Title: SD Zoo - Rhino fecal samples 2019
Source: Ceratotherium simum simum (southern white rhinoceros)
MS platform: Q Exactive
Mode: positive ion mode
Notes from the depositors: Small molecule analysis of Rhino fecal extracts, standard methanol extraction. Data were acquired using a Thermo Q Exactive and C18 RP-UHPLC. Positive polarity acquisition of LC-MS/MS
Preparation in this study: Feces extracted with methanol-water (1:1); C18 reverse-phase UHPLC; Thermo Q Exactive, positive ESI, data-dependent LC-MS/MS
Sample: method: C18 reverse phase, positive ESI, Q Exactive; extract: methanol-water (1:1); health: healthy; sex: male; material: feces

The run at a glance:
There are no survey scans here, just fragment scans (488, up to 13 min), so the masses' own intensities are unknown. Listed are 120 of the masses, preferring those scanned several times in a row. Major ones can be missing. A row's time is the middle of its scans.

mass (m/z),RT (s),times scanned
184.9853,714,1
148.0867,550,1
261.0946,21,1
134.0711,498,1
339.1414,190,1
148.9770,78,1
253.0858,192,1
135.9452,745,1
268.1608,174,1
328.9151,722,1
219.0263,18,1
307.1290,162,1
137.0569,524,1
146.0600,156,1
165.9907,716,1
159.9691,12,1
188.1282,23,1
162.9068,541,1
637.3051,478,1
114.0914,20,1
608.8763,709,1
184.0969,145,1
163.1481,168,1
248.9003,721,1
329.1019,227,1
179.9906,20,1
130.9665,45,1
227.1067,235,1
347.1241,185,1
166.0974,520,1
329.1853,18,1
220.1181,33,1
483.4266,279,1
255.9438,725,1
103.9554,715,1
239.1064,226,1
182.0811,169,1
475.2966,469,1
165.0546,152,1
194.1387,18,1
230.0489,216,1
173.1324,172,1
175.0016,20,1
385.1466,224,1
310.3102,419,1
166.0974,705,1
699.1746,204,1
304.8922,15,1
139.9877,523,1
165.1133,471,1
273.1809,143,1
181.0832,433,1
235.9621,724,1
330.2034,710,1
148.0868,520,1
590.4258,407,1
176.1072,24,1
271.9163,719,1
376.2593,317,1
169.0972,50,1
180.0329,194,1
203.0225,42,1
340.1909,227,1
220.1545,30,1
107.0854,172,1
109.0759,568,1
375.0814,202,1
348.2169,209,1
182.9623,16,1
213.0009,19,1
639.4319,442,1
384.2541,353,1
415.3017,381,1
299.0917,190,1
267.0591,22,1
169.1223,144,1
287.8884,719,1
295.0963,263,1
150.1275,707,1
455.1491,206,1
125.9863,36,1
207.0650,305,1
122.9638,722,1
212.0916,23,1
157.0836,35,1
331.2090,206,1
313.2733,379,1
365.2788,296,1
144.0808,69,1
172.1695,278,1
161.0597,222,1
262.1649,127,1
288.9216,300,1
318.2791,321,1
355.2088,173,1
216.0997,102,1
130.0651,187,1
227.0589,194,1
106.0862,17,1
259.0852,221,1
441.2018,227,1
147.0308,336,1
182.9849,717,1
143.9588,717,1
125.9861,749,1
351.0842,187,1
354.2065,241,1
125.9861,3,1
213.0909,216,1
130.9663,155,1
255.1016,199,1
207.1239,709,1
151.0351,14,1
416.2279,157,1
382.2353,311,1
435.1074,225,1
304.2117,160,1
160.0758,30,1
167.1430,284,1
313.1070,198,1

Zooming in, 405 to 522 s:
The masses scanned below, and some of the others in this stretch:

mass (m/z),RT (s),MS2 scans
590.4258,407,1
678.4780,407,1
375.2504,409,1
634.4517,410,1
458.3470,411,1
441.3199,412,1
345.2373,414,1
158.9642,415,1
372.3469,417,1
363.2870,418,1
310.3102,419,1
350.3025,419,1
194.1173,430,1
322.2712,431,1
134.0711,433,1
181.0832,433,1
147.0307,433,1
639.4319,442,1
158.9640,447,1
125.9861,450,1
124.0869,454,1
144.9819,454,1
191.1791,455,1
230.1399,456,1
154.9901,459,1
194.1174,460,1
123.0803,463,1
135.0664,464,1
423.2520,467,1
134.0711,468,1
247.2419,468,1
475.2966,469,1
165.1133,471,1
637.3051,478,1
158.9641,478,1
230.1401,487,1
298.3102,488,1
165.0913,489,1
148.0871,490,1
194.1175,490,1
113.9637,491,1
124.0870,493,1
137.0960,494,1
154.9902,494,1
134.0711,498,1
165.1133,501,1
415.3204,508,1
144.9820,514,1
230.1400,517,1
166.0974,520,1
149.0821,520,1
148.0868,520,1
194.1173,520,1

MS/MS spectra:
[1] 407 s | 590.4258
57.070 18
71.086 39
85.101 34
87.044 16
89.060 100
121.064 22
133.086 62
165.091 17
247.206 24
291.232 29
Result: Ion C31H60NO9+, likely [M+NH4]+ of C31H56O9; structure open.
Structure candidates for C31H56O9 [M+NH4]+, most likely first:
  42% CCCCCCCCCc1ccc(OCCOCCOCCOCCOCCOCCOCCOCCO)cc1
  7% CCCCCCC(C)(C)c1ccc(OCCOCCOCCOCCOCCOCCOCCOCCO)cc1
  3% CCC(C)CCC(CC)c1ccc(OCCOCCOCCOCCOCCOCCOCCOCCO)cc1
  48% none of these
Assigned peaks:
  m/z 291.232 C19H31O2+
  m/z 247.206 C17H27O+
  m/z 165.091 C10H13O2+
  m/z 121.064 C8H9O+
  m/z 87.044 C4H7O2+
  m/z 85.101 C6H13+
  m/z 71.086 C5H11+
  m/z 57.070 C4H9+

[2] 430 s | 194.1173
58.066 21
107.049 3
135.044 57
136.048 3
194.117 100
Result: Tentatively (4-carboxyphenyl)methyl-trimethylazanium, C[N+](C)(C)Cc1ccc(C(=O)O)cc1 (C11H16NO2, [M]+).
Structure candidates for C11H16NO2 [M]+, most likely first:
  58% (4-carboxyphenyl)methyl-trimethylazanium, C[N+](C)(C)Cc1ccc(C(=O)O)cc1
  6% (3-carboxyphenyl)methyl-trimethylazanium, C[N+](C)(C)Cc1cccc(C(=O)O)c1
  36% none of these
Assigned peaks:
  m/z 194.117 C11H16NO2+ precursor
  m/z 135.044 C8H7O2+ (loss of C3H9N)
  m/z 107.049 C7H7O+ (loss of C4H9NO)
  m/z 58.066 C3H8N+

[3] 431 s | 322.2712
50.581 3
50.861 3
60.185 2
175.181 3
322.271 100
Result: Ion formula C18H37NNaO2+; adduct and structure open. Another ion of the same compound would help confirm this.

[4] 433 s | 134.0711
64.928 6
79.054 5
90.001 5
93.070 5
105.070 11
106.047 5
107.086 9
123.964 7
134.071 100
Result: Ion formula probably C7H8N3+. A better scan would help confirm this.

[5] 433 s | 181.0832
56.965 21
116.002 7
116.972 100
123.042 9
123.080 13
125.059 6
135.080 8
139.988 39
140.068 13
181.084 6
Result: Small ions: 125.059 C7H9O2+. No confident formula. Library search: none.

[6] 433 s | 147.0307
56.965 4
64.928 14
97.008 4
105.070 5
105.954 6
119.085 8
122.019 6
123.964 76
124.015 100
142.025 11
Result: No confident formula. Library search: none.

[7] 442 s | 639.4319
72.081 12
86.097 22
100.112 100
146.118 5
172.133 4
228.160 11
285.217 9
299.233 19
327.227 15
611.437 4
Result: Ion C33H59N4O8+, likely [M+H]+ of C33H58N4O8; structure open.
Assigned peaks:
  m/z 299.233 C16H31N2O3+
  m/z 285.217 C15H29N2O3+
  m/z 228.160 C12H22NO3+
  m/z 172.133 C9H18NO2+
  m/z 146.118 C7H16NO2+
  m/z 100.112 C6H14N+
  m/z 86.097 C5H12N+
  m/z 72.081 C4H10N+

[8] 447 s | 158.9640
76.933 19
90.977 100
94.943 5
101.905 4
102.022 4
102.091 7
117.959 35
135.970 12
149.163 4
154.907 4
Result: Likely salt cluster ion.

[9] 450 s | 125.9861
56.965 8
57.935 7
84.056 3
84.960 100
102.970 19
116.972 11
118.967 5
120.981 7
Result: Likely inorganic or metal-containing ion.

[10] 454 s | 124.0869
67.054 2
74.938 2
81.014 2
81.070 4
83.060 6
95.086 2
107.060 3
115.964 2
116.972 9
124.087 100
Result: Ion formula C6H10N3+; adduct and structure open.

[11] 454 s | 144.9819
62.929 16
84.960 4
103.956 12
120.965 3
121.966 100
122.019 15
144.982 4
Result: Likely inorganic or metal-containing ion.

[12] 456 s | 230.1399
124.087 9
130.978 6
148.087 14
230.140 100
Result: Ion formula probably C12H16N5+.
Assigned peaks:
  m/z 230.140 C12H16N5+ precursor
  m/z 148.087 C8H10N3+ (loss of C4H6N2)
  m/z 124.087 C6H10N3+

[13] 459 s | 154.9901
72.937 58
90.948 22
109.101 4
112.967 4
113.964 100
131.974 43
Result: Likely inorganic or metal-containing ion.

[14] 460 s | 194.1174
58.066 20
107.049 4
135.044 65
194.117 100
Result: Tentatively (4-carboxyphenyl)methyl-trimethylazanium, C[N+](C)(C)Cc1ccc(C(=O)O)cc1 (C11H16NO2, [M]+).
Structure candidates for C11H16NO2 [M]+, most likely first:
  58% (4-carboxyphenyl)methyl-trimethylazanium, C[N+](C)(C)Cc1ccc(C(=O)O)cc1
  6% (3-carboxyphenyl)methyl-trimethylazanium, C[N+](C)(C)Cc1cccc(C(=O)O)c1
  36% none of these
Assigned peaks:
  m/z 194.117 C11H16NO2+ precursor
  m/z 135.044 C8H7O2+ (loss of C3H9N)
  m/z 107.049 C7H7O+ (loss of C4H9NO)
  m/z 58.066 C3H8N+

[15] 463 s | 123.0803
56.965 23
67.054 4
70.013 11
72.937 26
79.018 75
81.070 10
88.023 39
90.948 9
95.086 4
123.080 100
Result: Ion C8H11O+, likely [M+H]+ of C8H10O; structure open.

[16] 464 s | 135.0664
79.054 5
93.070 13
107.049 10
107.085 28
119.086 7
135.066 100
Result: Ion formula probably C6H7N4+. A better scan would help confirm this.

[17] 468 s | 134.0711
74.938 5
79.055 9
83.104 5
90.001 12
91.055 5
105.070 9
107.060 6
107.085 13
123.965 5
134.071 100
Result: Ion formula probably C7H8N3+. A better scan would help confirm this.

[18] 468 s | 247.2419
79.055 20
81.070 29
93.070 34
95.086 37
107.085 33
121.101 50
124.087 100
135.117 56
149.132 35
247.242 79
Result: Ion formula C18H31+; adduct and structure open.
Assigned peaks:
  m/z 247.242 C18H31+ precursor
  m/z 149.132 C11H17+ (loss of C7H14)
  m/z 135.117 C10H15+
  m/z 121.101 C9H13+
  m/z 107.085 C8H11+
  m/z 95.086 C7H11+
  m/z 93.070 C7H9+
  m/z 81.070 C6H9+
  m/z 79.055 C6H7+

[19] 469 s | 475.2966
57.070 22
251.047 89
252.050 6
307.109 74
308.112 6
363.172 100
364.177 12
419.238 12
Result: Ion C28H44O4P+, likely [M+H]+ of C28H43O4P; structure open. Class: Organic phosphoric acids and derivatives.
Assigned peaks:
  m/z 363.172 C20H28O4P+
  m/z 307.109 C16H20O4P+
  m/z 251.047 C12H12O4P+
  m/z 57.070 C4H9+

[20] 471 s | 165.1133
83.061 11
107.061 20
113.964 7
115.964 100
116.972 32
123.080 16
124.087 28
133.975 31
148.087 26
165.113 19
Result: Ion formula probably C8H13N4+. Much of the strong signal is not assigned to this ion.

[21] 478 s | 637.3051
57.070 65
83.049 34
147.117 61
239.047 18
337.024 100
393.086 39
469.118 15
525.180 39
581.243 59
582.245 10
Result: Ion formula probably C33H51O8P2+.
Structure candidates for C33H50O8P2 [M+H]+, most likely first:
  49% CC(C)(C)c1ccc(OP2(=O)OCC3(CO2)COP(=O)(Oc2ccc(C(C)(C)C)cc2C(C)(C)C)OC3)c(C(C)(C)C)c1
  51% none of these
Assigned peaks:
  m/z 581.243 C29H43O8P2+ (loss of C4H8)
  m/z 525.180 C25H35O8P2+
  m/z 469.118 C21H27O8P2+
  m/z 393.086 C15H23O8P2+
  m/z 337.024 C11H15O8P2+
  m/z 239.047 C11H12O4P+
  m/z 147.117 C11H15+
  m/z 83.049 C5H7O+
  m/z 57.070 C4H9+

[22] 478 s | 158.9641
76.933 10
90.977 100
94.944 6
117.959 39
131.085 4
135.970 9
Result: Likely salt cluster ion.

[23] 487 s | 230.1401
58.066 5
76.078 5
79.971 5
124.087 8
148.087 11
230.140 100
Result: Ion formula probably C12H16N5+.
Assigned peaks:
  m/z 230.140 C12H16N5+ precursor
  m/z 148.087 C8H10N3+ (loss of C4H6N2)
  m/z 124.087 C6H10N3+
  m/z 58.066 C3H8N+

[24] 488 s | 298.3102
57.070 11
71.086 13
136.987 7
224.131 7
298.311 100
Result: Ion formula C19H40NO+; adduct and structure open.
Assigned peaks:
  m/z 298.311 C19H40NO+ precursor
  m/z 71.086 C5H11+
  m/z 57.070 C4H9+

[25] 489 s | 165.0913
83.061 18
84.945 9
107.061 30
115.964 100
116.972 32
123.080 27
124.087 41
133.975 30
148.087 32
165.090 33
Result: Ion C10H13O2+, likely [M+H]+ of C10H12O2; structure open. Much of the strong signal is not assigned to this ion.

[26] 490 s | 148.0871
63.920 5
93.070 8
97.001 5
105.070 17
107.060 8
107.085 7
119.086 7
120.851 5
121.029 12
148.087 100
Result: Ion formula probably C8H10N3+.

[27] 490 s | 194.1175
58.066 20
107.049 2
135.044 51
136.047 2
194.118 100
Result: Tentatively (4-carboxyphenyl)methyl-trimethylazanium, C[N+](C)(C)Cc1ccc(C(=O)O)cc1 (C11H16NO2, [M]+).
Structure candidates for C11H16NO2 [M]+, most likely first:
  58% (4-carboxyphenyl)methyl-trimethylazanium, C[N+](C)(C)Cc1ccc(C(=O)O)cc1
  6% (3-carboxyphenyl)methyl-trimethylazanium, C[N+](C)(C)Cc1cccc(C(=O)O)c1
  36% none of these
Assigned peaks:
  m/z 194.118 C11H16NO2+ precursor
  m/z 135.044 C8H7O2+ (loss of C3H9N)
  m/z 107.049 C7H7O+ (loss of C4H9NO)
  m/z 58.066 C3H8N+

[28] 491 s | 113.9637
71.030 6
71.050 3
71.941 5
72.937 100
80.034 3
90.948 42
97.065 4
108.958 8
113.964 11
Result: Reads as iron adduct ion (FeC2H4NO+).

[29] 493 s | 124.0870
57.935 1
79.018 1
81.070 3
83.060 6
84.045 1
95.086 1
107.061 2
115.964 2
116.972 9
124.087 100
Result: Ion formula C6H10N3+; adduct and structure open.

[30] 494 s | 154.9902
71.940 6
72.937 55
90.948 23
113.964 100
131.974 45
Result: Likely inorganic or metal-containing ion.

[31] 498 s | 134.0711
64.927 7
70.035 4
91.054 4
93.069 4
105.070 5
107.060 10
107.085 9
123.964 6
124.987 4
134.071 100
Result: Ion formula C7H8N3+; adduct and structure open. A better scan would help confirm this.

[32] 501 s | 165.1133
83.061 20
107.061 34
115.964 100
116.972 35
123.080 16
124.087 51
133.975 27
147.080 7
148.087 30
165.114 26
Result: Ion formula probably C8H13N4+.

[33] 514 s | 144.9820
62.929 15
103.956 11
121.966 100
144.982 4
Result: Likely inorganic or metal-containing ion.

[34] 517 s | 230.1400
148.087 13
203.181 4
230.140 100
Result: Ion C12H16N5+, likely [M+H]+ of C12H15N5; structure open. A better scan would help confirm this.
Assigned peaks:
  m/z 230.140 C12H16N5+ precursor
  m/z 148.087 C8H10N3+ (loss of C4H6N2)

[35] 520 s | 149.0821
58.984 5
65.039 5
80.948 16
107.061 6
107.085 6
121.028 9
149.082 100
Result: Ion formula probably C7H9N4+. A better scan would help confirm this.

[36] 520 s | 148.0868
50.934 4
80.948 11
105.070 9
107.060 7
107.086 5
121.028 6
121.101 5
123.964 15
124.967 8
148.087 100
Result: Ion formula probably C8H10N3+. A better scan would help confirm this.

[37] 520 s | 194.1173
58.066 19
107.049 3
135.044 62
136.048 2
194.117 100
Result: Tentatively (4-carboxyphenyl)methyl-trimethylazanium, C[N+](C)(C)Cc1ccc(C(=O)O)cc1 (C11H16NO2, [M]+).
Structure candidates for C11H16NO2 [M]+, most likely first:
  58% (4-carboxyphenyl)methyl-trimethylazanium, C[N+](C)(C)Cc1ccc(C(=O)O)cc1
  6% (3-carboxyphenyl)methyl-trimethylazanium, C[N+](C)(C)Cc1cccc(C(=O)O)c1
  36% none of these
Assigned peaks:
  m/z 194.117 C11H16NO2+ precursor
  m/z 135.044 C8H7O2+ (loss of C3H9N)
  m/z 107.049 C7H7O+ (loss of C4H9NO)
  m/z 58.066 C3H8N+

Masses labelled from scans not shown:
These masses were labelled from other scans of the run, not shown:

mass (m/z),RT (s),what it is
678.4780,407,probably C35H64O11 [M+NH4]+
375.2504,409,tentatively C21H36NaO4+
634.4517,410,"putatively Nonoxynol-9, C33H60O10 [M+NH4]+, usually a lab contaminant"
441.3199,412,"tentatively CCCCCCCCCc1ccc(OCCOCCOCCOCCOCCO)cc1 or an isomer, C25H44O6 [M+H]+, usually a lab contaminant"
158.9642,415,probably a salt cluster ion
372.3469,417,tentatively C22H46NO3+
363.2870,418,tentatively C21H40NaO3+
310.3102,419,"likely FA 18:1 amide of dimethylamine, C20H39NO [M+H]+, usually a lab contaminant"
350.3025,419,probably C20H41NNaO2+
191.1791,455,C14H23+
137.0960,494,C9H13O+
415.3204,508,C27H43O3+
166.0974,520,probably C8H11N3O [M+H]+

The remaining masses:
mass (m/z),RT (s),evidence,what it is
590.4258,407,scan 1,probably C31H56O9 [M+NH4]+
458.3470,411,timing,"probably [M+NH4]+ of the molecule that gives 441.3199 (tentatively CCCCCCCCCc1ccc(OCCOCCOCCOCCOCCO)cc1 or an isomer), usually a lab contaminant"
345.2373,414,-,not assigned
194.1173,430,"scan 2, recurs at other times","tentatively (4-carboxyphenyl)methyl-trimethylazanium, C11H16NO2 [M]+, usually a lab contaminant (perhaps background, or a peak's tail)"
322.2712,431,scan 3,probably C18H37NNaO2+
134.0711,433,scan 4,tentatively C7H8N3+
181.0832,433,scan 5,not assigned
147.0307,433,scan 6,not assigned
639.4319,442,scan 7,probably C33H58N4O8 [M+H]+
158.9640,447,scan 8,probably a salt cluster ion
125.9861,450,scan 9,probably an inorganic or metal-containing ion
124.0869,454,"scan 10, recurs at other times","probably C6H10N3+ (perhaps background, or a peak's tail)"
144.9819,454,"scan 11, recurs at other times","probably an inorganic or metal-containing ion (perhaps background, or a peak's tail)"
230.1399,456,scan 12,tentatively C12H16N5+
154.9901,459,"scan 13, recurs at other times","probably an inorganic or metal-containing ion (perhaps background, or a peak's tail)"
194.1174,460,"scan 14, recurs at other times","tentatively (4-carboxyphenyl)methyl-trimethylazanium, C11H16NO2 [M]+, usually a lab contaminant (perhaps background, or a peak's tail)"
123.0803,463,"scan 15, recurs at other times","probably C8H10O [M+H]+ (perhaps background, or a peak's tail)"
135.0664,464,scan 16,tentatively C6H7N4+
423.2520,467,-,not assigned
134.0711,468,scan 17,tentatively C7H8N3+
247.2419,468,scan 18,C18H31+
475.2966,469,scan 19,probably C28H43O4P [M+H]+
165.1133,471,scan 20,tentatively C8H13N4+ (the spectrum may be mixed)
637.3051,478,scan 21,tentatively C33H51O8P2+
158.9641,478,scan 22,probably a salt cluster ion
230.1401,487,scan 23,tentatively C12H16N5+
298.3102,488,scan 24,C19H40NO+
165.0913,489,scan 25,probably C10H12O2 [M+H]+ (the spectrum may be mixed)
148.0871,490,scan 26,tentatively C8H10N3+
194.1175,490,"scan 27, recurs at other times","tentatively (4-carboxyphenyl)methyl-trimethylazanium, C11H16NO2 [M]+, usually a lab contaminant (perhaps background, or a peak's tail)"
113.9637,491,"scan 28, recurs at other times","probably an iron adduct ion (perhaps background, or a peak's tail)"
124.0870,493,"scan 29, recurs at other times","probably C6H10N3+ (perhaps background, or a peak's tail)"
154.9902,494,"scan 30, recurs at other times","probably an inorganic or metal-containing ion (perhaps background, or a peak's tail)"
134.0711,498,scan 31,probably C7H8N3+
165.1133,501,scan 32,tentatively C8H13N4+
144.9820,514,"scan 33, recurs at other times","probably an inorganic or metal-containing ion (perhaps background, or a peak's tail)"
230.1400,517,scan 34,probably C12H15N5 [M+H]+
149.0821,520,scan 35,tentatively C7H9N4+
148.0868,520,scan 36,tentatively C8H10N3+
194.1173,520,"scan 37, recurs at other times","tentatively (4-carboxyphenyl)methyl-trimethylazanium, C11H16NO2 [M]+, usually a lab contaminant (perhaps background, or a peak's tail)"

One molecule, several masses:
- At 412 s, 2 masses probably come from one molecule, tentatively CCCCCCCCCc1ccc(OCCOCCOCCOCCOCCO)cc1 or an isomer (C25H44O6), usually a lab contaminant: 441.3199 [M+H]+ and 458.3470 [M+NH4]+.